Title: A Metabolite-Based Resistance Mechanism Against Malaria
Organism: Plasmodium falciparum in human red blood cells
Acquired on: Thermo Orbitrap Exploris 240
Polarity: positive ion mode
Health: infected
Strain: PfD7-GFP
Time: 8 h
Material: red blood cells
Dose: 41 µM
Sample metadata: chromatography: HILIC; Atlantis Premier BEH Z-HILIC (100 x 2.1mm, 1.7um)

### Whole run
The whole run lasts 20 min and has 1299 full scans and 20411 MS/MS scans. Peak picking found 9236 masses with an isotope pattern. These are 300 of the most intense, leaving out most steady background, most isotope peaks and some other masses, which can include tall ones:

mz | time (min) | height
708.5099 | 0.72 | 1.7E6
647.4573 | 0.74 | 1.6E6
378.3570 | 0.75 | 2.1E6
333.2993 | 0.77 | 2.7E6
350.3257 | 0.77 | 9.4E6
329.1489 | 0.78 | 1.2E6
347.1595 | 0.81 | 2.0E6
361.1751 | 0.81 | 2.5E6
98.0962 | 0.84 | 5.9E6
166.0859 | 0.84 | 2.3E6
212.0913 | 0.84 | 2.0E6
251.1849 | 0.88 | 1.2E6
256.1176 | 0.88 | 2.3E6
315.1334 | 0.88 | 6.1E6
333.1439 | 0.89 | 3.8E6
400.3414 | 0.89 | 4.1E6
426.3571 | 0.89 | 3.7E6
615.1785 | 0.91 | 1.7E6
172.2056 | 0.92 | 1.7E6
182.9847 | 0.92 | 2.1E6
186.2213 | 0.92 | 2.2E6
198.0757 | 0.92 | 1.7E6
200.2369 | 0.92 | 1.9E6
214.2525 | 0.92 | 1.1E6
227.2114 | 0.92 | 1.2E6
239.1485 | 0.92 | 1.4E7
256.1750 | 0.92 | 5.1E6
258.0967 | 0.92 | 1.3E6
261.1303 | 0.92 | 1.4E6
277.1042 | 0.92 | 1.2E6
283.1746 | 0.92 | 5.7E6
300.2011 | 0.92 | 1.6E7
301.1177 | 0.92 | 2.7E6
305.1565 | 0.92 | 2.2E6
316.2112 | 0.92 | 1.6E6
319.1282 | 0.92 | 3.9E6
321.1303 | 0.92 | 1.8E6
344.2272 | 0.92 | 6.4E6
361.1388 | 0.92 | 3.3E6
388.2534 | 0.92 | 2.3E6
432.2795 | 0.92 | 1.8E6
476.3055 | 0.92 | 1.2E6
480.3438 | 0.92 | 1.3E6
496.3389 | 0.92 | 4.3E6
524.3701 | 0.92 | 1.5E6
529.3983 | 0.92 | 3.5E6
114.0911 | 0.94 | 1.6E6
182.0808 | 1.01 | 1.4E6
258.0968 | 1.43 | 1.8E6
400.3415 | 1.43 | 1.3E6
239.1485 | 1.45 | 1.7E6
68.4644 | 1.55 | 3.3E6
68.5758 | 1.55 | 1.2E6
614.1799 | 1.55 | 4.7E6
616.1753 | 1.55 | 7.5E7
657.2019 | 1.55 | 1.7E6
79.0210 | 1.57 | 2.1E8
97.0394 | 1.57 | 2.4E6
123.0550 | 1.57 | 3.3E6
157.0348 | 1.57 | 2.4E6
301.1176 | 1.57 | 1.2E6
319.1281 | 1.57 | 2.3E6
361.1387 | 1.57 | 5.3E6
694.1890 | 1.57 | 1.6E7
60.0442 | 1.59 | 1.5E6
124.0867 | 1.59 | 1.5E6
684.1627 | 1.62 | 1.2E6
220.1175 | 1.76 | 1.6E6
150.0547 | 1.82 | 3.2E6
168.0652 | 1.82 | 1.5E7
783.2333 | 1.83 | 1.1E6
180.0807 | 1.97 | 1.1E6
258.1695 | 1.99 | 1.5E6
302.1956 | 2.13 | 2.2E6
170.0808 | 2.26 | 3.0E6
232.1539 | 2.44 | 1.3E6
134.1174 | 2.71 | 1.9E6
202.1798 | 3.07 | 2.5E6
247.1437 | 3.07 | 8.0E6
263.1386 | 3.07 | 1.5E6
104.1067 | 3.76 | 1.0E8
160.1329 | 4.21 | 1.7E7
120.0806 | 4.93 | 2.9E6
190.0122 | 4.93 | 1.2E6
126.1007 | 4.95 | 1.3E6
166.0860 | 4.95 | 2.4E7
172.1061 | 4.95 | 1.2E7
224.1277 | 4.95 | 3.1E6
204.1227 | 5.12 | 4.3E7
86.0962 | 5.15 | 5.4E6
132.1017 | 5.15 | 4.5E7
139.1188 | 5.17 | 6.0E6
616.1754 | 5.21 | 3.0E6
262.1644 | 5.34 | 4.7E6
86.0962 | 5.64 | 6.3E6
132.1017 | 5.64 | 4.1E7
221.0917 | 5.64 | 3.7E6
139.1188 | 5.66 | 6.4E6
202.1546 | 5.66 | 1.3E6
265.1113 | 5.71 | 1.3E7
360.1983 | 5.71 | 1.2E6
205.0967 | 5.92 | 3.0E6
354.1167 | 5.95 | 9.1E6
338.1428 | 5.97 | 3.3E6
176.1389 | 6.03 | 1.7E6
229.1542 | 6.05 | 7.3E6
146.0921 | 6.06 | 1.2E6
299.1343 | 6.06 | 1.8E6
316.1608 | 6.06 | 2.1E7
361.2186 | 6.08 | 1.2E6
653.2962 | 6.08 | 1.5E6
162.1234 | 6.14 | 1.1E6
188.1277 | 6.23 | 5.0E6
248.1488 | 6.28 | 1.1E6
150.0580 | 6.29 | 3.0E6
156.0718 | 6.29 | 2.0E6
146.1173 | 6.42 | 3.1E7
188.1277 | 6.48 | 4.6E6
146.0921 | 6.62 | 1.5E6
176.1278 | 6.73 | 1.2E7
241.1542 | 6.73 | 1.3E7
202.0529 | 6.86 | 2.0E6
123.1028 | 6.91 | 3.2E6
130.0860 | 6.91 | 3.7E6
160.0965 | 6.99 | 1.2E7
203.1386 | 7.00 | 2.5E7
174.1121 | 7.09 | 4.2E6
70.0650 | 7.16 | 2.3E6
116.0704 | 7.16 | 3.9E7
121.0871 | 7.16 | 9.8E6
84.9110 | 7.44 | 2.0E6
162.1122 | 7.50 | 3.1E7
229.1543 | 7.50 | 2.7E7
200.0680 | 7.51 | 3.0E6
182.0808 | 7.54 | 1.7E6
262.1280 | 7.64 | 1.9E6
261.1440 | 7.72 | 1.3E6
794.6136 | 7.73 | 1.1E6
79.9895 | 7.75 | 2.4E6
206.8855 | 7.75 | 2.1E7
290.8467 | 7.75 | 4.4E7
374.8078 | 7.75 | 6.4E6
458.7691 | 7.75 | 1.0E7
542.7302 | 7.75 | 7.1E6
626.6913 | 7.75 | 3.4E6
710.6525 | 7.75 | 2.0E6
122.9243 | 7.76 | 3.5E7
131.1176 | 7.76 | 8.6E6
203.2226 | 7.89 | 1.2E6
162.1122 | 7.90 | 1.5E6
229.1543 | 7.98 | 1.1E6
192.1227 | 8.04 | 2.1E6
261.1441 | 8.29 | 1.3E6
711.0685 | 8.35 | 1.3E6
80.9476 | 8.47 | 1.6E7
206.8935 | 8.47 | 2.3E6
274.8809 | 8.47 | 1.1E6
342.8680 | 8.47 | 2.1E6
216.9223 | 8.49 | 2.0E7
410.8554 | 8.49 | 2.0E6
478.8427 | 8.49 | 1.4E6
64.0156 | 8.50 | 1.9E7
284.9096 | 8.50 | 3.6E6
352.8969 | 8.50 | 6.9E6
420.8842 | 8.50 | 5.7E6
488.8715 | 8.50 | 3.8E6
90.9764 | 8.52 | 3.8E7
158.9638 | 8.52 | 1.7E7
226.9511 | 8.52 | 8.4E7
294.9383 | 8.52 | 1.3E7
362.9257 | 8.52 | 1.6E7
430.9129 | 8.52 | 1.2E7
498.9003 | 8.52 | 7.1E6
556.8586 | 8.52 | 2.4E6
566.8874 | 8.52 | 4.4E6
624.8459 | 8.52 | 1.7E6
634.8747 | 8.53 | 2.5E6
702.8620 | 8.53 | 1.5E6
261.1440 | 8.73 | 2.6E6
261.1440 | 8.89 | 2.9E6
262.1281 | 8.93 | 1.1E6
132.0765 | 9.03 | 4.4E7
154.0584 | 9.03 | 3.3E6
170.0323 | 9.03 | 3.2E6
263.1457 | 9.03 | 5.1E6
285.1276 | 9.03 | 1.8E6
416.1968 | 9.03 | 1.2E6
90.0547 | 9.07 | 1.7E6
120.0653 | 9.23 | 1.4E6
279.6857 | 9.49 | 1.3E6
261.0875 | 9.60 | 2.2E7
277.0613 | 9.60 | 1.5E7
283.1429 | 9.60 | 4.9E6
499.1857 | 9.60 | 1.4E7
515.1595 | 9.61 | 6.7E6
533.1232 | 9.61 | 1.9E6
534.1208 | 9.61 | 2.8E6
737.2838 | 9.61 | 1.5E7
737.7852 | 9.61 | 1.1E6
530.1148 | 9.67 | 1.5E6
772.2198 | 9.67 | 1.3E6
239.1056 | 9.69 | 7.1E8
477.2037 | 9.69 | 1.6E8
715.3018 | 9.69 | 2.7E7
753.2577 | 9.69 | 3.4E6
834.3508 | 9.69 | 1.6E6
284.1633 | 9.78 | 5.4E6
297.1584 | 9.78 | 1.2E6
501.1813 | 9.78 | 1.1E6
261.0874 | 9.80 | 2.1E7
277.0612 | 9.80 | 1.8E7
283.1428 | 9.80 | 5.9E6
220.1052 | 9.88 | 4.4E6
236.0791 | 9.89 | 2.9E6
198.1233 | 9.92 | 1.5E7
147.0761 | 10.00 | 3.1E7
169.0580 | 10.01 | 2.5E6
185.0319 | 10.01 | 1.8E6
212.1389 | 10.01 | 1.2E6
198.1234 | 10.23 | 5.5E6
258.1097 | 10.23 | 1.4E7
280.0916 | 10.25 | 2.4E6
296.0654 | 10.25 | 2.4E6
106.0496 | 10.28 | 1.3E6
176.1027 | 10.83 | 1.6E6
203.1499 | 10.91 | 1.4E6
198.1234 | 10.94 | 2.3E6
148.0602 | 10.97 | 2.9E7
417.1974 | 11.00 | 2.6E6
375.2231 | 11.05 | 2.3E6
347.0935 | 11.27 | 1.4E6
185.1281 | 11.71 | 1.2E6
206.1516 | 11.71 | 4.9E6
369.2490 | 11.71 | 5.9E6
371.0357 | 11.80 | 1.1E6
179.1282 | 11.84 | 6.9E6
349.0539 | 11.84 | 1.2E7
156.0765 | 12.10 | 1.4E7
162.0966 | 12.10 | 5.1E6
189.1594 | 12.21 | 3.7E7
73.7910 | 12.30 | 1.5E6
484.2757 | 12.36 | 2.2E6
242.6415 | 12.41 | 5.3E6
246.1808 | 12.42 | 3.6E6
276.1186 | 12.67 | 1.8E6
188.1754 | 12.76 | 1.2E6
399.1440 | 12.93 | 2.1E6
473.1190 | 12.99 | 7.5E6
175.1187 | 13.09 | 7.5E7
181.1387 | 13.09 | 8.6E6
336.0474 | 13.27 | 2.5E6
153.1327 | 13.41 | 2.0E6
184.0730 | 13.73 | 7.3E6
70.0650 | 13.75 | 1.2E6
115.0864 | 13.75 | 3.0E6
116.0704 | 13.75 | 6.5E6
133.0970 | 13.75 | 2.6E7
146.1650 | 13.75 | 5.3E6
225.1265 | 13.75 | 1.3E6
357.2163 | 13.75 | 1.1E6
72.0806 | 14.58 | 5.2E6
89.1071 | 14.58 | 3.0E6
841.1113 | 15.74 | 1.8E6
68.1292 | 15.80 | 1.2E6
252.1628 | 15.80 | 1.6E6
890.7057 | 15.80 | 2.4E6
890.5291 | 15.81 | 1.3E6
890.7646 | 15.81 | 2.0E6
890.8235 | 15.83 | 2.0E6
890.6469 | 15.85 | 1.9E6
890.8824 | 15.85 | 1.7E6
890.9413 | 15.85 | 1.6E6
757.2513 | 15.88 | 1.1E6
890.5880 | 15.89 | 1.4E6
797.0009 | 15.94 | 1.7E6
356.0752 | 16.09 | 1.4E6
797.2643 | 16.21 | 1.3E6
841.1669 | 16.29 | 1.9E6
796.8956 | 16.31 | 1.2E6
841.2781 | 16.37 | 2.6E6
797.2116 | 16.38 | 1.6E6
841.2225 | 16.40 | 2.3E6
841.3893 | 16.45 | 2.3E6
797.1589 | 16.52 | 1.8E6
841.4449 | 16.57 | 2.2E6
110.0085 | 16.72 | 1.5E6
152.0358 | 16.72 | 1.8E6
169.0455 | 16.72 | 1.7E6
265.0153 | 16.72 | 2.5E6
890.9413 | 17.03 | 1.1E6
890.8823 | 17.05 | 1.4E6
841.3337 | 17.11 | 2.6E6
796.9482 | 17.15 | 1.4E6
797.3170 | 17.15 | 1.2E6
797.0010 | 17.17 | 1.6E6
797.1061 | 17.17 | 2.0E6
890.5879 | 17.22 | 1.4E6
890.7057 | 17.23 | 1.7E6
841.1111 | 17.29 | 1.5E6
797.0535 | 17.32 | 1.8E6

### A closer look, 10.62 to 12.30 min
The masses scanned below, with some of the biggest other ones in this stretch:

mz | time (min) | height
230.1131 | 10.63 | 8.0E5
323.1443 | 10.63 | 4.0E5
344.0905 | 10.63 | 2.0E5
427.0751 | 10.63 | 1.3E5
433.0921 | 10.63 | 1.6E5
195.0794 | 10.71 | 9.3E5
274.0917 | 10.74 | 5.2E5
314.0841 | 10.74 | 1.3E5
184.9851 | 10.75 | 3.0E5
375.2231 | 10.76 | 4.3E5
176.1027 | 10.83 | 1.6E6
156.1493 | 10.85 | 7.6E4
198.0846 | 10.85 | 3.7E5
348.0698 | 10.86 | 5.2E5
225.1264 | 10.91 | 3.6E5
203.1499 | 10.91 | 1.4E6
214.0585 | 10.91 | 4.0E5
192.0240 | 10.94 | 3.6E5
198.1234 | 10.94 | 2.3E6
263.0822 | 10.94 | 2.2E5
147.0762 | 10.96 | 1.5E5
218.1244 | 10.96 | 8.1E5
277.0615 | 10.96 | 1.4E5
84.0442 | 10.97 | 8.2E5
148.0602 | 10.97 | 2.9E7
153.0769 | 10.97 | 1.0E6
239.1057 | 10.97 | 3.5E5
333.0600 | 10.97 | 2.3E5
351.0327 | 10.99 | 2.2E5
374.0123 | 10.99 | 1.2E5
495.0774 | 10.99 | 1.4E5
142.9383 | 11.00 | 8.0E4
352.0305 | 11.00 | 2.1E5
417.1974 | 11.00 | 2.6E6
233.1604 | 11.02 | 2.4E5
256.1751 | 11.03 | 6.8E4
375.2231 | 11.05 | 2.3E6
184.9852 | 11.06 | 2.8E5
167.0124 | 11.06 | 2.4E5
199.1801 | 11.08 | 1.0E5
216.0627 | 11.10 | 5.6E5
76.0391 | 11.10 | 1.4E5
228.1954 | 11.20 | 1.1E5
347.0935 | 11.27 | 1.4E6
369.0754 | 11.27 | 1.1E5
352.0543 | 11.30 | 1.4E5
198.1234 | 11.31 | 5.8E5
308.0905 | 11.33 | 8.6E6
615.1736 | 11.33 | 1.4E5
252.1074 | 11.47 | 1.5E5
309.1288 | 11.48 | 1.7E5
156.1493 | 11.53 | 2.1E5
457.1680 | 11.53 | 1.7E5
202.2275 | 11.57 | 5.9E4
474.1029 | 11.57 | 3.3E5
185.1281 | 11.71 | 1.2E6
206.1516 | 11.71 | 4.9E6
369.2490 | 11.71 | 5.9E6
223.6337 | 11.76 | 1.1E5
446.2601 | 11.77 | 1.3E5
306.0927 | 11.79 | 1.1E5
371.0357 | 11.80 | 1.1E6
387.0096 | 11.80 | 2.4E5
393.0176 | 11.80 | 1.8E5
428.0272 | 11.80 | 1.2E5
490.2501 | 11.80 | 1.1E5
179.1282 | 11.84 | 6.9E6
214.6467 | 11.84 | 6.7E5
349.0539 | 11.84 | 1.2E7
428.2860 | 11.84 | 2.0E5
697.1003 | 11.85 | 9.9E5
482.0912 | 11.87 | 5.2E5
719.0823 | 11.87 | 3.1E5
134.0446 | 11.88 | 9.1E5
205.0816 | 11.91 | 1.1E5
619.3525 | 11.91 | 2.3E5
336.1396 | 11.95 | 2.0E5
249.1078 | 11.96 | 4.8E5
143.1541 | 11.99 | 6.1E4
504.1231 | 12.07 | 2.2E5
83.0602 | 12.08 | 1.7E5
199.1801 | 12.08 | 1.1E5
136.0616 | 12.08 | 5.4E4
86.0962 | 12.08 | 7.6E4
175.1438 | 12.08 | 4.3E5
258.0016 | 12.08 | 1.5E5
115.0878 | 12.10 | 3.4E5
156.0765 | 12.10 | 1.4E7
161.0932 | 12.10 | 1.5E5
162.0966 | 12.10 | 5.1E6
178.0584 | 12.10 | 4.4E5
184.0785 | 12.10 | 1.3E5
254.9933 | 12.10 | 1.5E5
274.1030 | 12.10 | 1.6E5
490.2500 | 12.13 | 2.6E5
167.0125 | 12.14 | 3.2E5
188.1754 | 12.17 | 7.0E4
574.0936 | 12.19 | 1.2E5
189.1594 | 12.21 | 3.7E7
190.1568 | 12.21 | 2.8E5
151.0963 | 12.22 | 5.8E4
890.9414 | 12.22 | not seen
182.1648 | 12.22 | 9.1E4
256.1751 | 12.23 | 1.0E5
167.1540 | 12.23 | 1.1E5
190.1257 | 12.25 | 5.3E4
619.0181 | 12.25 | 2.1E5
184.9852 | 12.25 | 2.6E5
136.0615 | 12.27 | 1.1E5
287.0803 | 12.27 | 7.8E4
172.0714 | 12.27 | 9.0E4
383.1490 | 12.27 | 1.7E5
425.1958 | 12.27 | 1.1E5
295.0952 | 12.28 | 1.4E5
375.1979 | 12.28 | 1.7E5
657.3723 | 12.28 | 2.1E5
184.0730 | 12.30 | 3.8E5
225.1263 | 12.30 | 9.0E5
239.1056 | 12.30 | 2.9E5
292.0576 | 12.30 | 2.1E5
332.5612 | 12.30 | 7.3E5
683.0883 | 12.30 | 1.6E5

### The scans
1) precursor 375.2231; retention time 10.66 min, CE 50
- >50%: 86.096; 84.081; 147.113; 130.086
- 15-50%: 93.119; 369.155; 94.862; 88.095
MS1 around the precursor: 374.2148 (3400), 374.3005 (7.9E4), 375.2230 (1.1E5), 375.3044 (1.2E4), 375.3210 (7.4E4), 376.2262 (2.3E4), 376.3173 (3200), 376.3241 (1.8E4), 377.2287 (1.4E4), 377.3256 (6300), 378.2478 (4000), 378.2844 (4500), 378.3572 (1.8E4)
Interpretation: Tentatively aspartylisoleucyllysine, CCC(C)C(NC(=O)C(N)CC(=O)O)C(=O)NC(CCCCN)C(=O)O or a related isomer (C16H30N4O6, [M+H]+). Estimated probability 0.51. Class: Polypeptides.
Annotated peaks:
147.113 C6H15N2O2+
130.086 C6H12NO2+
86.096 C5H12N+
84.081 C5H10N+

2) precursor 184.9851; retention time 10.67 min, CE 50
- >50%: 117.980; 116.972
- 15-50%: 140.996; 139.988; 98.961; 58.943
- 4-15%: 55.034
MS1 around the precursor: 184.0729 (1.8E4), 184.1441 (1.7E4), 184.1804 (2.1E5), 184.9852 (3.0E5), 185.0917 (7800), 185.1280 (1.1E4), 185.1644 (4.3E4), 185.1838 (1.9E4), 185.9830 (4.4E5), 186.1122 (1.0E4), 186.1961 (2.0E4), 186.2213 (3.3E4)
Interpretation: Reads as inorganic or metal-containing ion. Estimated probability 0.80.

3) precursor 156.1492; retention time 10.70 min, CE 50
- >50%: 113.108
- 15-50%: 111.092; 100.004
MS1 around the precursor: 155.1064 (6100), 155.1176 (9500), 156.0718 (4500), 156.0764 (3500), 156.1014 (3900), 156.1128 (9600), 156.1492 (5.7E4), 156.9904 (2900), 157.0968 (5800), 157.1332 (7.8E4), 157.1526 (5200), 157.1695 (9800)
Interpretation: Ion C8H18N3+, likely [M+H]+ of C8H17N3; structure open. Estimated probability 0.78.
Annotated peaks:
113.108 C6H13N2+ (loss of C2H5N)
111.092 C6H11N2+ (loss of C2H7N)
Candidates for C8H17N3 [M+H]+, with the chance of each:
0.37 1-Ethyl-3-(3-dimethylaminopropyl)carbodiimide, CCN=C=NCCCN(C)C
0.03 2-(2-propyl-4,5-dihydroimidazol-1-yl)ethanamine, CCCC1=NCCN1CCN
0.60 none of these

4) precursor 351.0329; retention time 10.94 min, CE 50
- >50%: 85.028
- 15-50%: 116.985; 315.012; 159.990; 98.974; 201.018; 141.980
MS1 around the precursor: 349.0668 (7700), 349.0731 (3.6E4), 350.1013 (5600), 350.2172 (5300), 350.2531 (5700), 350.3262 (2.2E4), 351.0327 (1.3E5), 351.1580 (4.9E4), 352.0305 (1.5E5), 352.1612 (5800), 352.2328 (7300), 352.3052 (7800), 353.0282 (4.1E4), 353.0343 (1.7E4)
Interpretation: Ion C9H12N4O9P+; neutral C9H11N4O9P, RDBE 7; structure open.
Annotated peaks:
315.012 C9H8N4O7P+ (loss of 2 H2O)
201.018 C5H6N4O3P+
159.990 C3H3N3O3P+
85.028 C4H5O2+

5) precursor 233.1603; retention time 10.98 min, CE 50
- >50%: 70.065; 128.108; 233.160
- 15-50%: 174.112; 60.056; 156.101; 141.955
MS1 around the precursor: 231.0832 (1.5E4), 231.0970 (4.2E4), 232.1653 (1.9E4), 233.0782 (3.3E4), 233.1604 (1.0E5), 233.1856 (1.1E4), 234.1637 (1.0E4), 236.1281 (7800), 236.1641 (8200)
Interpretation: Ion C9H21N4O3+, likely [M+H]+ of C9H20N4O3; structure open. Estimated probability 0.97. Class: Carboxylic acids and derivatives.
Annotated peaks:
233.160 C9H21N4O3+ (precursor)
174.112 C8H16NO3+ (loss of CH5N3)
156.101 C8H14NO2+ (loss of CH7N3O)
128.108 C7H14NO+
70.065 C4H8N+

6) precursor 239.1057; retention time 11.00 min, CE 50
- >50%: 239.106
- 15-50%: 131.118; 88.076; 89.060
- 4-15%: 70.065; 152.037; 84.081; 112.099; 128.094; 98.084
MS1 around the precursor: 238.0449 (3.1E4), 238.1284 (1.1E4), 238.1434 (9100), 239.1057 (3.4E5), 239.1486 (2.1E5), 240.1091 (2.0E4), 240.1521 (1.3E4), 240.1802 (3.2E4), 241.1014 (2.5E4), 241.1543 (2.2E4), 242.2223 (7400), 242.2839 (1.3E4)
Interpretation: Level 3: C8H18N2O4S | [M+H]+ | 4-(2-Hydroxyethyl)-1-piperazineethanesulfonic acid or isomer | C1CN(CCS(=O)(=O)[O-])CC[NH+]1CCO. Class: Organoheterocyclic compounds > Diazinanes.
Annotated peaks:
239.106 C8H19N2O4S+ (precursor)
152.037 C4H10NO3S+ (loss of C4H9NO)
131.118 C6H15N2O+
88.076 C4H10NO+
84.081 C5H10N+
70.065 C4H8N+

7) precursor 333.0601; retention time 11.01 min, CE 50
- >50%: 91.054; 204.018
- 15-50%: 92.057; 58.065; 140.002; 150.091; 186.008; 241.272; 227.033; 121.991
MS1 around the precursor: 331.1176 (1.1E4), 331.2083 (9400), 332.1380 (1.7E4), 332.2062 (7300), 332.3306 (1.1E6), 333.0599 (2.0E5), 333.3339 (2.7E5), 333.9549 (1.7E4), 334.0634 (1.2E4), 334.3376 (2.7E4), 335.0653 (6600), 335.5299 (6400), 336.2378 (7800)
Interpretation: Mass differences fit C5H7NO3 to 204.018. By mass alone: 91.054 C7H7+, 58.065 C3H8N+. No confident formula. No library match. The spectrum may be mixed.

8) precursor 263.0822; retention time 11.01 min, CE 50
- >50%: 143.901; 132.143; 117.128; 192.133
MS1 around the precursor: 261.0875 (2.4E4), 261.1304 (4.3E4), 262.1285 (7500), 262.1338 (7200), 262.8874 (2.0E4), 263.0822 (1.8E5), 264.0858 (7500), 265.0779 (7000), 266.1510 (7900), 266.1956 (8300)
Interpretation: The ion is C8H20KN2O3S+. This ion alone may not settle the call. Much of the strong signal is not assigned to this ion.

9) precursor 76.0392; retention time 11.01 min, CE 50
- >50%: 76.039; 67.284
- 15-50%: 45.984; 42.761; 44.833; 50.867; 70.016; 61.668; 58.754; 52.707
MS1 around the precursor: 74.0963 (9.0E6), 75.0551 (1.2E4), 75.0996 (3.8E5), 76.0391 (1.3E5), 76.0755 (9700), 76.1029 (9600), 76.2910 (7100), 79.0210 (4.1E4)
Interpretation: Ion formula probably C2H6NO2+. Much of the strong signal is not assigned to this ion.

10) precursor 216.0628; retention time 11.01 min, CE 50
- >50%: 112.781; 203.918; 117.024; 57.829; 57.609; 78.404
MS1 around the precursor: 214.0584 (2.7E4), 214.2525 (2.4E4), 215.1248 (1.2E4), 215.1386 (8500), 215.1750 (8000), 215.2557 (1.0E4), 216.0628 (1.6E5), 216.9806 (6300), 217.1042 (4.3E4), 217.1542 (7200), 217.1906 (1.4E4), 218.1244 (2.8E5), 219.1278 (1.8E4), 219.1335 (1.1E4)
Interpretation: Ion formula probably C5H15NO6P+. A better scan would help confirm this. Much of the strong signal is not assigned to this ion.

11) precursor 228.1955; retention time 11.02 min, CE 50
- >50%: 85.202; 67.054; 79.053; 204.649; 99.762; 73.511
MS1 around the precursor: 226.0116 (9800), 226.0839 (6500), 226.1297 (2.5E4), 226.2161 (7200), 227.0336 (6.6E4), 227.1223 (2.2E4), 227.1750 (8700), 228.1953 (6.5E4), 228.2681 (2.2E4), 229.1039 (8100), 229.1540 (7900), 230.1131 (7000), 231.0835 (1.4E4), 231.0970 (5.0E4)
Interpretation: The ion is C13H26NO2+. A better scan would help confirm this.

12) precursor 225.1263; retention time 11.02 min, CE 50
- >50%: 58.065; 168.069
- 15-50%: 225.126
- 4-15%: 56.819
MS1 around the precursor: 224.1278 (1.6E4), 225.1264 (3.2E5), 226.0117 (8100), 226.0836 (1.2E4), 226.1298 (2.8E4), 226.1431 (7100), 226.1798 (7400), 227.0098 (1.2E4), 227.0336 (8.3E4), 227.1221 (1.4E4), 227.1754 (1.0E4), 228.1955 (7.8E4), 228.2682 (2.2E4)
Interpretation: The ion is C8H21N2O3S+. Estimated probability 1.00. Class: Organic sulfonic acids and derivatives.
Annotated peaks:
225.126 C8H21N2O3S+ (precursor)
168.069 C5H14NO3S+ (loss of C3H7N)
58.065 C3H8N+

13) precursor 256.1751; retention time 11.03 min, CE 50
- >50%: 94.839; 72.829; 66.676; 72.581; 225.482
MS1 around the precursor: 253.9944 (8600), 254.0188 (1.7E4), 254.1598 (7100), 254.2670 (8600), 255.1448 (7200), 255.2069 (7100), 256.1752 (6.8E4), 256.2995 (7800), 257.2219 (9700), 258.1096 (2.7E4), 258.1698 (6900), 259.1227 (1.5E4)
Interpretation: Ion formula probably C10H26NO6+. This ion alone may not settle the call. Much of the strong signal is not assigned to this ion.

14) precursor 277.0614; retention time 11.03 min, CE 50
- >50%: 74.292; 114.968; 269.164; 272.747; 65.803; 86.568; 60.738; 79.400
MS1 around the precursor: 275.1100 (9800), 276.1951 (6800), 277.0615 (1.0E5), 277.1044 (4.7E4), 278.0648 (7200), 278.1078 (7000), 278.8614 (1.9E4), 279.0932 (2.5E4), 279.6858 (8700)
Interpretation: Appears at about the same time as scan 6, and the two masses fit one molecule, C8H18N2O4S, as [M+H]+ there and [M+K]+ here. The ion is then C8H18KN2O4S+.

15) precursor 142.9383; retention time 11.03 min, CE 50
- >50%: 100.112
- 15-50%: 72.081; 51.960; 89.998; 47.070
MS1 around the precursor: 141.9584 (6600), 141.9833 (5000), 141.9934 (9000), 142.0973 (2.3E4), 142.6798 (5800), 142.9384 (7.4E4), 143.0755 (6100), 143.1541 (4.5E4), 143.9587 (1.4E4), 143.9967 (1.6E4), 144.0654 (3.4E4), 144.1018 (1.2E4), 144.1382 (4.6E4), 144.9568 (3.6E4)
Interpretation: No confident formula. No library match.

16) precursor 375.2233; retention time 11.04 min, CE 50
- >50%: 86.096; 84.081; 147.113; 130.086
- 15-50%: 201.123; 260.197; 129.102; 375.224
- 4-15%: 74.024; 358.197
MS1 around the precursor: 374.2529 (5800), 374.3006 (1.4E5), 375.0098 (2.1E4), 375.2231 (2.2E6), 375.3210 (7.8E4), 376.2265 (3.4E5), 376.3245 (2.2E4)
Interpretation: Ion C16H31N4O6+, likely [M+H]+ of C16H30N4O6; structure open. Estimated probability 1.00.
Annotated peaks:
375.224 C16H31N4O6+ (precursor)
358.197 C16H28N3O6+ (loss of NH3)
260.197 C12H26N3O3+
201.123 C9H17N2O3+
147.113 C6H15N2O2+
130.086 C6H12NO2+
129.102 C6H13N2O+
86.096 C5H12N+
84.081 C5H10N+
74.024 C2H4NO2+
Candidates for C16H30N4O6 [M+H]+, with the chance of each:
0.10 aspartylleucyllysine, CC(C)CC(NC(=O)C(N)CC(=O)O)C(=O)NC(CCCCN)C(=O)O
0.09 aspartylisoleucyllysine, CCC(C)C(NC(=O)C(N)CC(=O)O)C(=O)NC(CCCCN)C(=O)O
0.81 none of these

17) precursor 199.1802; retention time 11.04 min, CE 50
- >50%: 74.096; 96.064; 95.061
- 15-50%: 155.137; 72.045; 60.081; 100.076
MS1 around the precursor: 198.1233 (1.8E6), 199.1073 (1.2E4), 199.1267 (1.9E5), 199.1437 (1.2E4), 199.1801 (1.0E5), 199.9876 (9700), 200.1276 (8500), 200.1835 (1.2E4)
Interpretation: Ion C11H23N2O+, likely [M+H]+ of C11H22N2O; structure open. Estimated probability 0.85. The spectrum may be mixed.
Annotated peaks:
100.076 C5H10NO+ (loss of C6H13N)
95.061 C5H7N2+
74.096 C4H12N+
72.045 C3H6NO+
60.081 C3H10N+

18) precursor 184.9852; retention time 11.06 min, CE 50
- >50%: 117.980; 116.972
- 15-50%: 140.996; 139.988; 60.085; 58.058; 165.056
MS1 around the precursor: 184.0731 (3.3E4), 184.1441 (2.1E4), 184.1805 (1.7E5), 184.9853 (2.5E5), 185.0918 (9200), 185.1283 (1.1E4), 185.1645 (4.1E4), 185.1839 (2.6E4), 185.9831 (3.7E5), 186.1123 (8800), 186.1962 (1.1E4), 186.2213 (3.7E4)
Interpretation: Reads as inorganic or metal-containing ion. Estimated probability 0.80.

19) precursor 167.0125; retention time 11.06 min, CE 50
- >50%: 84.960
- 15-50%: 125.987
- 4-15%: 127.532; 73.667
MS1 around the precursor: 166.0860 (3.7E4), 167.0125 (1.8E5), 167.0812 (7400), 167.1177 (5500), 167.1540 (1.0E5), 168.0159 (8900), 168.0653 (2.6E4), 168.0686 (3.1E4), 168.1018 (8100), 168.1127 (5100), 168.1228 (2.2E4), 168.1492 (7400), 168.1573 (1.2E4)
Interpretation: Reads as inorganic or metal-containing ion. A better scan would help confirm this. Estimated probability 0.78.

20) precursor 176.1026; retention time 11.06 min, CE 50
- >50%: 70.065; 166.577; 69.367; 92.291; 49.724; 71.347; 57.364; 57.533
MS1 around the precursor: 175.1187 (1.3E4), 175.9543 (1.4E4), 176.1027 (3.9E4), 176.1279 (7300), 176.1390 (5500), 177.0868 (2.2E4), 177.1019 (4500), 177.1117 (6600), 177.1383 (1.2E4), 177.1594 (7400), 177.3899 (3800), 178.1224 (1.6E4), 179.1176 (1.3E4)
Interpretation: The ion is C6H14N3O3+. A better scan would help confirm this. Much of the strong signal is not assigned to this ion.

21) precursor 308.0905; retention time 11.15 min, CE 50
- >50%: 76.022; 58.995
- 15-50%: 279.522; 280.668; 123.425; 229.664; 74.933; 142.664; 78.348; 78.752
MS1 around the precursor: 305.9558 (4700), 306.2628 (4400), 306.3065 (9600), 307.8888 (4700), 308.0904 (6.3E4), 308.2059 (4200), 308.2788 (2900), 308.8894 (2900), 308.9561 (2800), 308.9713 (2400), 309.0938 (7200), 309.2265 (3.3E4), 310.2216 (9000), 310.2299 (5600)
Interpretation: Ion formula probably C10H18N3O6S+. Much of the strong signal is not assigned to this ion.

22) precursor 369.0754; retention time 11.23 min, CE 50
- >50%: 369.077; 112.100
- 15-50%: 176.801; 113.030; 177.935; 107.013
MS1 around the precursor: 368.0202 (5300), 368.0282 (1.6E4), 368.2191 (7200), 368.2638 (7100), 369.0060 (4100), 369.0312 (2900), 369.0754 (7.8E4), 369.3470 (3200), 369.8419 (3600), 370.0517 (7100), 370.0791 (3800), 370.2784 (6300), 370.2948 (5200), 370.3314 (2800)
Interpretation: Ion C10H22N2NaO7S2+, likely [M+Na]+ of C10H22N2O7S2; structure open. This ion alone may not settle the call. Estimated probability 0.91.

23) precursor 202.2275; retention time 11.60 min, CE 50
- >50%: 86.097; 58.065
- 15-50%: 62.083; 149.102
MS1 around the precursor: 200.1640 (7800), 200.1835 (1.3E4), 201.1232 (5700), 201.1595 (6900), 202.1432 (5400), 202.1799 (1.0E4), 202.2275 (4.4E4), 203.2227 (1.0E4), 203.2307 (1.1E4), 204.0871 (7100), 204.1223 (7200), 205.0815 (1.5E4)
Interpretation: The ion is C11H28N3+. Estimated probability 0.93.
Annotated peaks:
86.097 C5H12N+
58.065 C3H8N+
Candidates for C11H27N3 [M+H]+, with the chance of each:
0.37 2,6,10-Trimethyl-2,6,10-triazaundecane, CN(C)CCCN(C)CCCN(C)C
0.08 N-ethyl-n-[3-(propylamino)propyl]propane-1,3-diamine, CCCNCCCNCCCNCC
0.55 none of these

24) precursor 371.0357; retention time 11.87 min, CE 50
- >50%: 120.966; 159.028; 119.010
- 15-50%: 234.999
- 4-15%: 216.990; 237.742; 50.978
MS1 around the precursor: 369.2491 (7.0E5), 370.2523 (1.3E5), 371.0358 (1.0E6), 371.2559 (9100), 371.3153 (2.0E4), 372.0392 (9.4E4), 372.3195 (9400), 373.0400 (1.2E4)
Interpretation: [M+Na]+, C10H13N4O8P, O=P(O)(O)OCC1OC(n2cnc3c(O)ncnc32)C(O)C1O, Inosine-5'-monophosphate [level 2].
Annotated peaks:
119.010 C5H4NaO2+

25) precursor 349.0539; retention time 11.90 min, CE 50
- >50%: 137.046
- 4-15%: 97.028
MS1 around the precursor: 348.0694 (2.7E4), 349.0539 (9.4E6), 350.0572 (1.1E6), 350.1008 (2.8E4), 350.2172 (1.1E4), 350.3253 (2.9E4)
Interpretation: Appears at about the same time as scan 24, and together they fit one molecule, C10H13N4O8P, as [M+Na]+ there and [M+H]+ here. Neutral formula C10H13N4O8P ([M+H]+); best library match Inosine-5'-monophosphate, SMILES O=P(O)(O)OCC1OC(n2cnc3c(O)ncnc32)C(O)C1O. Stereochemistry is not determined.
Annotated peaks:
137.046 C5H5N4O+
97.028 C5H5O2+

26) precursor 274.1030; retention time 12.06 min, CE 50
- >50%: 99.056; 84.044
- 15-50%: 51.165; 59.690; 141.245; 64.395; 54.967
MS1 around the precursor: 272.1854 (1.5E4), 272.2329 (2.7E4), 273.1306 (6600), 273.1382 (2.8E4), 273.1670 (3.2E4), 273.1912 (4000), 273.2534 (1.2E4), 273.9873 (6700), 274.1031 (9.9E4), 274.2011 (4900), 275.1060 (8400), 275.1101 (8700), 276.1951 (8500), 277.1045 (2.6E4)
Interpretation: Ion formula probably C10H16N3O6+. Much of the strong signal is not assigned to this ion.

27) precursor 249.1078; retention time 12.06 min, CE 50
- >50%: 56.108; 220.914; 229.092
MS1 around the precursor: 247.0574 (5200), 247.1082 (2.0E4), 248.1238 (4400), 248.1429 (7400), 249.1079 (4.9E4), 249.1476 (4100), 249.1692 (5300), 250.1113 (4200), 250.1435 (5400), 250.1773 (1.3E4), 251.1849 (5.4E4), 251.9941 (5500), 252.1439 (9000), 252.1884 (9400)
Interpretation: Ion formula probably C9H17N2O6+. A better scan would help confirm this. Much of the strong signal is not assigned to this ion.

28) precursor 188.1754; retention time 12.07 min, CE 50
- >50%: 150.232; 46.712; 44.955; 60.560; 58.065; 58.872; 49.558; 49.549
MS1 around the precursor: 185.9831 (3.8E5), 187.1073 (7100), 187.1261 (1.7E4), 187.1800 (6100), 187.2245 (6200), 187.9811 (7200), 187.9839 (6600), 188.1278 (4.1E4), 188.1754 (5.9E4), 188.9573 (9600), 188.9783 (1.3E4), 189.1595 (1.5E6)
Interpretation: The ion is C9H22N3O+. A better scan would help confirm this. Much of the strong signal is not assigned to this ion. The spectrum may be mixed.

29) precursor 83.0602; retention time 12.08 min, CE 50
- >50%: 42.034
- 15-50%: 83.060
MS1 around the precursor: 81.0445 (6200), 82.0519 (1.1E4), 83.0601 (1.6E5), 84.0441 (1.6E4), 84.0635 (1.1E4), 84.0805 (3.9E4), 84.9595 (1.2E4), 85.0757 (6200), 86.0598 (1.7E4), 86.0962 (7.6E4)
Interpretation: The ion is C4H7N2+. Estimated probability 0.99.
Annotated peaks:
83.060 C4H7N2+ (precursor)
42.034 C2H4N+ (loss of C2H3N)

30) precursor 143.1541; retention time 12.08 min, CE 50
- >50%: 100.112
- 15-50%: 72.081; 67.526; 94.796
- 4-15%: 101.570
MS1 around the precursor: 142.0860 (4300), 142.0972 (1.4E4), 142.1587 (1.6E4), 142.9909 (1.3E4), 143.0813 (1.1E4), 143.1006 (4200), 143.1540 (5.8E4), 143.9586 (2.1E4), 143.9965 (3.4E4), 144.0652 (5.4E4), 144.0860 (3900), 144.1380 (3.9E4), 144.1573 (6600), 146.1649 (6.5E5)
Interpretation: The ion is C8H19N2+. Estimated probability 1.00.
Annotated peaks:
100.112 C6H14N+ (loss of C2H5N)
72.081 C4H10N+ (loss of C4H9N)

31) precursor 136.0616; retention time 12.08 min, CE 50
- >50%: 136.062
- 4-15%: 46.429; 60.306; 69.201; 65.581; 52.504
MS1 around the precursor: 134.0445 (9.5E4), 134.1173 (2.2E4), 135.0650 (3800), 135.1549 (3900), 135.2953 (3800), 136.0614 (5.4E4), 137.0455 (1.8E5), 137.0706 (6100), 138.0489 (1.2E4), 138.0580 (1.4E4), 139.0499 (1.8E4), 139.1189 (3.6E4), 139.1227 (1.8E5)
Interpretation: The ion is C5H6N5+. A better scan would help confirm this.

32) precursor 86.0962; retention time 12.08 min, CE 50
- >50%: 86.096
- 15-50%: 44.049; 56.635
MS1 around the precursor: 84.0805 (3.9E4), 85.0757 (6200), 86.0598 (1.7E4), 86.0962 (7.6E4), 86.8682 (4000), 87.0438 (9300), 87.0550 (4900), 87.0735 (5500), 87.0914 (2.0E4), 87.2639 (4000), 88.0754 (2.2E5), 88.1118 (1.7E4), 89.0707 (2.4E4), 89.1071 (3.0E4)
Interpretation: The ion is C5H12N+. A better scan would help confirm this. Estimated probability 0.97.
Annotated peaks:
86.096 C5H12N+ (precursor)
44.049 C2H6N+ (loss of C3H6)

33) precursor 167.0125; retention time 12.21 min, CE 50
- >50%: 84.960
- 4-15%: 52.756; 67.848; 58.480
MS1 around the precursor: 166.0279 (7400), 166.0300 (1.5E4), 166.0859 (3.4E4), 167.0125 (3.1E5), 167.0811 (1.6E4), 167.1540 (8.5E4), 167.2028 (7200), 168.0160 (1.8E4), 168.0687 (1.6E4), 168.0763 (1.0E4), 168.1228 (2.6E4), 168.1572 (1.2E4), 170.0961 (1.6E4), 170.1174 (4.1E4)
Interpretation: Likely calcium adduct ion: CaC5H7N2O2+. A better scan would help confirm this. Estimated probability 0.87.

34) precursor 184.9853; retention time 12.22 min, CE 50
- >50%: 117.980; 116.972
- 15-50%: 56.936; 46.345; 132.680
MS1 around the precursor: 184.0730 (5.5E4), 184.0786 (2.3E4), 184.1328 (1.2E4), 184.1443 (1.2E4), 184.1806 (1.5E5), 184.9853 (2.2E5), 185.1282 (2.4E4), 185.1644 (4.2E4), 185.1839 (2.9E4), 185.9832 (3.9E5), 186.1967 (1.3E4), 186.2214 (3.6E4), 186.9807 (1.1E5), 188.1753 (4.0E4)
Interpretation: Reads as inorganic or metal-containing ion. A better scan would help confirm this. Estimated probability 0.78.

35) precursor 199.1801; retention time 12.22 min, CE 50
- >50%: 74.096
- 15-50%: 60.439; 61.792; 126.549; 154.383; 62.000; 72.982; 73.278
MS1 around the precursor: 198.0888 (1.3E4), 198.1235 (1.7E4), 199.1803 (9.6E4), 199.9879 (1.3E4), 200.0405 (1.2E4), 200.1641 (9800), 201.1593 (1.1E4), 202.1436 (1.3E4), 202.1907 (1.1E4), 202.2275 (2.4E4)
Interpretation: Ion C11H23N2O+, likely [M+H]+ of C11H22N2O; structure open. Much of the strong signal is not assigned to this ion.

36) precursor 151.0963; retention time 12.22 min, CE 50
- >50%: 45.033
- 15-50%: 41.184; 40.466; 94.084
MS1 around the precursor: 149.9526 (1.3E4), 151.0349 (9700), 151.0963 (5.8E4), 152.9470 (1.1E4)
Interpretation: The ion is C6H15O4+. A better scan would help confirm this. Much of the strong signal is not assigned to this ion.

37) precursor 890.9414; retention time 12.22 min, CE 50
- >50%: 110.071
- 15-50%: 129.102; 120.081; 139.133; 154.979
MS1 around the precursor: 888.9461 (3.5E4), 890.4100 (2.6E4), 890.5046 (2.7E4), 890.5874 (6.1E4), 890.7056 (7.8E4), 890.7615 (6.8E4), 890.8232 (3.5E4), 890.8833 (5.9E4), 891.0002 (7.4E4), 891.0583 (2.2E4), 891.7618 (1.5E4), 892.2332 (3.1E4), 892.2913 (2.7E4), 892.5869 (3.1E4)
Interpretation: By mass alone: 129.102 C6H13N2O+, 120.081 C8H10N+, 110.071 C5H8N3+. No confident formula. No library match.

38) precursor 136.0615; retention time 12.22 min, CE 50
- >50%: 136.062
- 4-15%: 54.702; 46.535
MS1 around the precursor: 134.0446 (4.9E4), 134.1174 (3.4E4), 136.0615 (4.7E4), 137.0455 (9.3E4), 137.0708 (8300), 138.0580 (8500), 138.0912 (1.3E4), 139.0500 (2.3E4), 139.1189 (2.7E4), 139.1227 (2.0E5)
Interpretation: Ion formula probably C5H6N5+. A better scan would help confirm this.

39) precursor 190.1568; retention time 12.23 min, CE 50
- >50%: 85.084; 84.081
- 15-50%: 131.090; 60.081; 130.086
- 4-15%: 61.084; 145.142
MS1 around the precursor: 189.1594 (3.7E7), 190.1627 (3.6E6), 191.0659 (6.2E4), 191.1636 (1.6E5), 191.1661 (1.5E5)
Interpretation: By mass alone: 130.086 C6H12NO2+, 84.081 C5H10N+, 60.081 C3H10N+. No confident formula. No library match. The spectrum may be mixed.

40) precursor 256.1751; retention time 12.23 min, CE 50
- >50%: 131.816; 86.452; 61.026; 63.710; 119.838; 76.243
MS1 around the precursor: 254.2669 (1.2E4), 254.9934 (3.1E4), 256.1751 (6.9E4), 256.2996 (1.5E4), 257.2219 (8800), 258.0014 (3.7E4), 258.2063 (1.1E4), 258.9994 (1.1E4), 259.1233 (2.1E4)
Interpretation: Ion formula probably C10H26NO6+. This ion alone may not settle the call. Much of the strong signal is not assigned to this ion.

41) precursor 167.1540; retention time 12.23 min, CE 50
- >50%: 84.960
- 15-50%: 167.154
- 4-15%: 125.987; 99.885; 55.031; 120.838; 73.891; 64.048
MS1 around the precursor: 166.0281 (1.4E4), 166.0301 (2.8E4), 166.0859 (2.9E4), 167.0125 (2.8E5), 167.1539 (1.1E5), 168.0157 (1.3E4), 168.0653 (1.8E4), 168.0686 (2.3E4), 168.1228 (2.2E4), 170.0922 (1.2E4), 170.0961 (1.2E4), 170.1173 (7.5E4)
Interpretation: Reads as inorganic or metal-containing ion. A better scan would help confirm this. Estimated probability 0.78. The spectrum may be mixed.

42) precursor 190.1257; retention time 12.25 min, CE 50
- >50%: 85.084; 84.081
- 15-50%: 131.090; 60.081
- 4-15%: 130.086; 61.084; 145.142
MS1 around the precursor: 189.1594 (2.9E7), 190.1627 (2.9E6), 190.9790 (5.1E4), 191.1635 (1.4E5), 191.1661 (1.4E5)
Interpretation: Ion C9H20NOS+, likely [M+H]+ of C9H19NOS; structure open. A better scan would help confirm this. Estimated probability 0.73. The spectrum may be mixed.
Annotated peaks:
131.090 C7H15S+ (loss of C2H5NO)
84.081 C5H10N+
60.081 C3H10N+

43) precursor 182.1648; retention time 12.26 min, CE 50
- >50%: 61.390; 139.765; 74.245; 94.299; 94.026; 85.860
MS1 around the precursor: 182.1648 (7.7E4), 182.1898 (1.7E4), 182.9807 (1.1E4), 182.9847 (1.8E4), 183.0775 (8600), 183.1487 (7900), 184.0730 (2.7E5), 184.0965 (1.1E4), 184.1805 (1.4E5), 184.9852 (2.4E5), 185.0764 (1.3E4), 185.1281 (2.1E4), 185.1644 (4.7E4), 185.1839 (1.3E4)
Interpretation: Ion formula probably C10H20N3+. A better scan would help confirm this. Much of the strong signal is not assigned to this ion.

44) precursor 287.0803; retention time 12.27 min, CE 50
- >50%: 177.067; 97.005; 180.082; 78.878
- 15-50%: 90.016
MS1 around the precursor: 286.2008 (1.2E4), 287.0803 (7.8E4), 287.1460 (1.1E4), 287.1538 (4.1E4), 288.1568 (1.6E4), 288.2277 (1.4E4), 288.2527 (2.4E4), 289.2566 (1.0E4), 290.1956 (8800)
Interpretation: Ion C9H21O6P2+, likely [M+H]+ of C9H20O6P2; structure open. A better scan would help confirm this. Estimated probability 0.77.
Annotated peaks:
177.067 C7H14O3P+
97.005 CH6O3P+
Candidates for C9H20O6P2 [M+H]+, with the chance of each:
0.38 CCC1(COP(C)(=O)OC)COP(C)(=O)OC1
0.62 none of these

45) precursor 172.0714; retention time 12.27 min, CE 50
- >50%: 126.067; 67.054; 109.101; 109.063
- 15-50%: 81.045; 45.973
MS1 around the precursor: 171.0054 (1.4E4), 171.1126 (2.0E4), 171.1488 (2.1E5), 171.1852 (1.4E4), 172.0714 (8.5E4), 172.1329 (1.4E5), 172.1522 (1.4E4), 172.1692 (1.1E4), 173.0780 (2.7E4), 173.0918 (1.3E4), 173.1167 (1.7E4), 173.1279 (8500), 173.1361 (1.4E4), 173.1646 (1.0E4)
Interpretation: Ion C6H10N3O3+, likely [M+H]+ of C6H9N3O3; structure open. Estimated probability 0.74. The spectrum may be mixed.
Annotated peaks:
126.067 C5H8N3O+ (loss of CH2O2)
109.063 C5H7N3+•
81.045 C4H5N2+ (loss of C2H5NO3)
67.054 C5H7+
Candidates for C6H9N3O3 [M+H]+, with the chance of each:
0.05 2-amino-3-(1-hydroxyimidazol-4-yl)propanoic acid, NC(Cc1cn(O)cn1)C(=O)O
0.04 2-amino-3-(3-hydroxyimidazol-4-yl)propanoic acid, NC(Cc1cncn1O)C(=O)O
0.04 2-amino-3-(4-hydroxy-1H-imidazol-5-yl)propanoic acid, NC(Cc1[nH]cnc1O)C(=O)O
0.87 none of these

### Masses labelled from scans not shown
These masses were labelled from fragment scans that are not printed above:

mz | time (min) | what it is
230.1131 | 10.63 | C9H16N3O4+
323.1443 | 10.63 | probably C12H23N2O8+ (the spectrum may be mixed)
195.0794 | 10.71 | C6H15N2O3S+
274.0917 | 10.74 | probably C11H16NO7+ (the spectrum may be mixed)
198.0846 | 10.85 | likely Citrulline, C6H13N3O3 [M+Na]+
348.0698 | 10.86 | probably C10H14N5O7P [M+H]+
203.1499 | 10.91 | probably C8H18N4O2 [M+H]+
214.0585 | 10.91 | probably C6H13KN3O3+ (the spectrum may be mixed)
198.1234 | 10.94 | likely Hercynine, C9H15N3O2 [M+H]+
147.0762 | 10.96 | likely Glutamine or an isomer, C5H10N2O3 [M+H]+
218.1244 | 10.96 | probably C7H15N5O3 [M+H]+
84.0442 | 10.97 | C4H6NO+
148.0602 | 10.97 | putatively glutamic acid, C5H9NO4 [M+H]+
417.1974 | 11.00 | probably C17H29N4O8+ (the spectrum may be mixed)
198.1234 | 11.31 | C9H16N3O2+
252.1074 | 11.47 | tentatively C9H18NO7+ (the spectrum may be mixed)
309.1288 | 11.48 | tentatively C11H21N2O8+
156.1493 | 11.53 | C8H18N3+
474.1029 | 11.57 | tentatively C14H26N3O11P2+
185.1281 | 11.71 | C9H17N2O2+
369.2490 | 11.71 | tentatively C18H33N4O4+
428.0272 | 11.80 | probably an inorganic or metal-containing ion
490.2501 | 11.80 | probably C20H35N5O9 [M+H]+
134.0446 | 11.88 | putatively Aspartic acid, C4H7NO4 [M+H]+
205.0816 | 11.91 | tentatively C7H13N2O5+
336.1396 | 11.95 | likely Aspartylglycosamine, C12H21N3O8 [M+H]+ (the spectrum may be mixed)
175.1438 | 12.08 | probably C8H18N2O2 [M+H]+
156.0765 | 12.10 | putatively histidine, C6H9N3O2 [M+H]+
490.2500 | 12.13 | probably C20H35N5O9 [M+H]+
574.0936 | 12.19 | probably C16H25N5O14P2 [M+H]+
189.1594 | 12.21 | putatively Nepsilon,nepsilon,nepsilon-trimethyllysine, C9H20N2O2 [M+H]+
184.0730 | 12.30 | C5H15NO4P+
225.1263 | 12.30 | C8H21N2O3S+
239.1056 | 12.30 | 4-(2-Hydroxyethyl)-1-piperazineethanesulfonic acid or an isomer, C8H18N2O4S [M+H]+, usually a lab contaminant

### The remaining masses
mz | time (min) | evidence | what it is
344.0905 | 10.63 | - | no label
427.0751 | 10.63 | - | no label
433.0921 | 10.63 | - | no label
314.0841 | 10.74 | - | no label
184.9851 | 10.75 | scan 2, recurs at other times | probably an inorganic or metal-containing ion (perhaps background, or a peak's tail)
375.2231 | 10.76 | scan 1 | tentatively aspartylisoleucyllysine or an isomer, C16H30N4O6 [M+H]+
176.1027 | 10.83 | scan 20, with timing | probably [M+H]+ of the molecule that gives 198.0846 (likely Citrulline)
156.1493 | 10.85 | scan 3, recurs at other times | probably C8H17N3 [M+H]+ (perhaps background, or a peak's tail)
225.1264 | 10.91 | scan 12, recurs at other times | C8H21N2O3S+ (perhaps background, or a peak's tail)
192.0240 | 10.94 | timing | probably [M+2Na-H]+ of the molecule that gives 148.0602 (putatively glutamic acid)
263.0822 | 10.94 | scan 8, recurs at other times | probably C8H20KN2O3S+ (the spectrum may be mixed) (perhaps background, or a peak's tail)
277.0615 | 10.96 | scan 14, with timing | probably [M+K]+ of the molecule that gives 239.1057 (C8H18N2O4S), usually a lab contaminant
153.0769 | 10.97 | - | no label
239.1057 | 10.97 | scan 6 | tentatively 4-(2-Hydroxyethyl)-1-piperazineethanesulfonic acid or an isomer, C8H18N2O4S [M+H]+, usually a lab contaminant
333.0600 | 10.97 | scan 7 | no label
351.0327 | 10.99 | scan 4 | C9H12N4O9P+
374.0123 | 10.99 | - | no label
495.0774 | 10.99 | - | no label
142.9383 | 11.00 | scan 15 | no label
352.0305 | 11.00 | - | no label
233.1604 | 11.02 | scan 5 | probably C9H20N4O3 [M+H]+
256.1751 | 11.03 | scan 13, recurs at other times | tentatively C10H26NO6+ (the spectrum may be mixed) (perhaps background, or a peak's tail)
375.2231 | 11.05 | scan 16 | probably C16H30N4O6 [M+H]+
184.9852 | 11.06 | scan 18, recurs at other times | probably an inorganic or metal-containing ion (perhaps background, or a peak's tail)
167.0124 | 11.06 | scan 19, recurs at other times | probably an inorganic or metal-containing ion (perhaps background, or a peak's tail)
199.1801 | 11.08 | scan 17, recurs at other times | probably C11H22N2O [M+H]+ (the spectrum may be mixed) (perhaps background, or a peak's tail)
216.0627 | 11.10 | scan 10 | tentatively C5H15NO6P+ (the spectrum may be mixed)
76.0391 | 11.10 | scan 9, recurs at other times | tentatively C2H6NO2+ (the spectrum may be mixed) (perhaps background, or a peak's tail)
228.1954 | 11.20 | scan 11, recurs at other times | probably C13H26NO2+ (perhaps background, or a peak's tail)
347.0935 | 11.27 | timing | probably [M+H]+ of the molecule that gives 369.0754 (C10H22N2O7S2)
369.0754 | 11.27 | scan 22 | probably C10H22N2O7S2 [M+Na]+
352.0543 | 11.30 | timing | probably [M+2Na-H]+ of the molecule that gives 308.0905 (tentatively C10H17N3O6S)
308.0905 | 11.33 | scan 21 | tentatively C10H18N3O6S+ (the spectrum may be mixed), which with 352.0543 and 615.1736 fits [M+H]+ of C10H17N3O6S
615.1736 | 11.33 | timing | probably [2M+H]+ of the molecule that gives 308.0905 (tentatively C10H17N3O6S)
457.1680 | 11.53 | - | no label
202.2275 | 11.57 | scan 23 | C11H28N3+
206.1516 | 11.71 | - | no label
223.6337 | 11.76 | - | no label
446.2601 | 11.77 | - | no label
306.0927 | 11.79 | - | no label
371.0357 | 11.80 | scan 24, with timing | probably [M+Na]+ of the molecule that gives 349.0539 (putatively Inosine-5'-monophosphate)
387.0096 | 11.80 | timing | probably [M+K]+ of the molecule that gives 349.0539 (putatively Inosine-5'-monophosphate)
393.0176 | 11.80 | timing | probably [M+2Na-H]+ of the molecule that gives 349.0539 (putatively Inosine-5'-monophosphate)
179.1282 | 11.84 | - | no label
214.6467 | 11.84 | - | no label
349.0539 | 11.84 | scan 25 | putatively Inosine-5'-monophosphate, C10H13N4O8P [M+H]+
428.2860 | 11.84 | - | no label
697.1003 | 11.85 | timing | probably [2M+H]+ of the molecule that gives 349.0539 (putatively Inosine-5'-monophosphate)
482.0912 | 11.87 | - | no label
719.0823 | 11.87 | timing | probably [2M+Na]+ of the molecule that gives 349.0539 (putatively Inosine-5'-monophosphate)
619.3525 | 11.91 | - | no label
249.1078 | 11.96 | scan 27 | tentatively C9H17N2O6+ (the spectrum may be mixed)
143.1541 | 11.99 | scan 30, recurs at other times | C8H19N2+ (perhaps background, or a peak's tail)
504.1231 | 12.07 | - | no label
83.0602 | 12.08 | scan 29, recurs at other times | C4H7N2+ (perhaps background, or a peak's tail)
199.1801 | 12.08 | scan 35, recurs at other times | probably C11H22N2O [M+H]+ (the spectrum may be mixed) (perhaps background, or a peak's tail)
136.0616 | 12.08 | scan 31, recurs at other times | probably C5H6N5+ (perhaps background, or a peak's tail)
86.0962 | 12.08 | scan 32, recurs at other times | probably C5H12N+ (perhaps background, or a peak's tail)
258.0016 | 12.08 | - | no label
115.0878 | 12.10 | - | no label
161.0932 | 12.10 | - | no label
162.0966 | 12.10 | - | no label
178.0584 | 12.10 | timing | probably [M+Na]+ of the molecule that gives 156.0765 (putatively histidine)
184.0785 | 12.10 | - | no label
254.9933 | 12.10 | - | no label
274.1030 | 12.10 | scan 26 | tentatively C10H16N3O6+ (the spectrum may be mixed)
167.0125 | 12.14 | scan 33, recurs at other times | probably a calcium adduct ion (perhaps background, or a peak's tail)
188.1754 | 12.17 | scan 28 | probably C9H22N3O+ (the spectrum may be mixed)
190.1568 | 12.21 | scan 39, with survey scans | probably an isotope peak of 189.1594
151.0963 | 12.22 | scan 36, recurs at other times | probably C6H15O4+ (the spectrum may be mixed) (perhaps background, or a peak's tail)
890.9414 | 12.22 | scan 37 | no label
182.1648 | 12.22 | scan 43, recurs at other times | tentatively C10H20N3+ (the spectrum may be mixed) (perhaps background, or a peak's tail)
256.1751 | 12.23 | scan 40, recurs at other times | tentatively C10H26NO6+ (the spectrum may be mixed) (perhaps background, or a peak's tail)
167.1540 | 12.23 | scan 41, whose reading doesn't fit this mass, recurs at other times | no label (perhaps background, or a peak's tail)
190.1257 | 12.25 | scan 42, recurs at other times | probably C9H19NOS [M+H]+ (the spectrum may be mixed) (perhaps background, or a peak's tail)
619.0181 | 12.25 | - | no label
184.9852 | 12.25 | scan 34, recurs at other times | probably an inorganic or metal-containing ion (perhaps background, or a peak's tail)
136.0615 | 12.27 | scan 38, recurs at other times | tentatively C5H6N5+ (perhaps background, or a peak's tail)
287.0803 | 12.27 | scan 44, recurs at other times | probably C9H20O6P2 [M+H]+ (perhaps background, or a peak's tail)
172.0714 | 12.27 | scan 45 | probably C6H9N3O3 [M+H]+ (the spectrum may be mixed)
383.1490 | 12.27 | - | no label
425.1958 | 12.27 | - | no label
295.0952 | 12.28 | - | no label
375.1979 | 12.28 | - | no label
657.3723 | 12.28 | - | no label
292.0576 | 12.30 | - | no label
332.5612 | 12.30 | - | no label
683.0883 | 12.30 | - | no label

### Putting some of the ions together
- At 10.85 min, 2 masses probably come from one molecule, likely Citrulline (C6H13N3O3): 198.0846 [M+Na]+ and 176.1027 [M+H]+.
- At 10.97 min, 2 masses probably come from one molecule, putatively glutamic acid (C5H9NO4): 148.0602 [M+H]+ and 192.0240 [M+2Na-H]+.
- At 10.97 min, 2 masses probably come from one molecule, tentatively 4-(2-Hydroxyethyl)-1-piperazineethanesulfonic acid or an isomer (C8H18N2O4S), usually a lab contaminant: 239.1057 [M+H]+ and 277.0615 [M+K]+.
- At 11.27 min, 2 masses probably come from one molecule, C10H22N2O7S2: 369.0754 [M+Na]+ and 347.0935 [M+H]+.
- At 11.33 min, 3 masses probably come from one molecule, C10H17N3O6S: 308.0905 [M+H]+, 352.0543 [M+2Na-H]+ and 615.1736 [2M+H]+.
- At 11.84 min, 6 masses probably come from one molecule, putatively Inosine-5'-monophosphate (C10H13N4O8P): 349.0539 [M+H]+, 371.0357 [M+Na]+, 387.0096 [M+K]+, 393.0176 [M+2Na-H]+, 697.1003 [2M+H]+ and 719.0823 [2M+Na]+.
- At 12.10 min, 2 masses probably come from one molecule, putatively histidine (C6H9N3O2): 156.0765 [M+H]+ and 178.0584 [M+Na]+.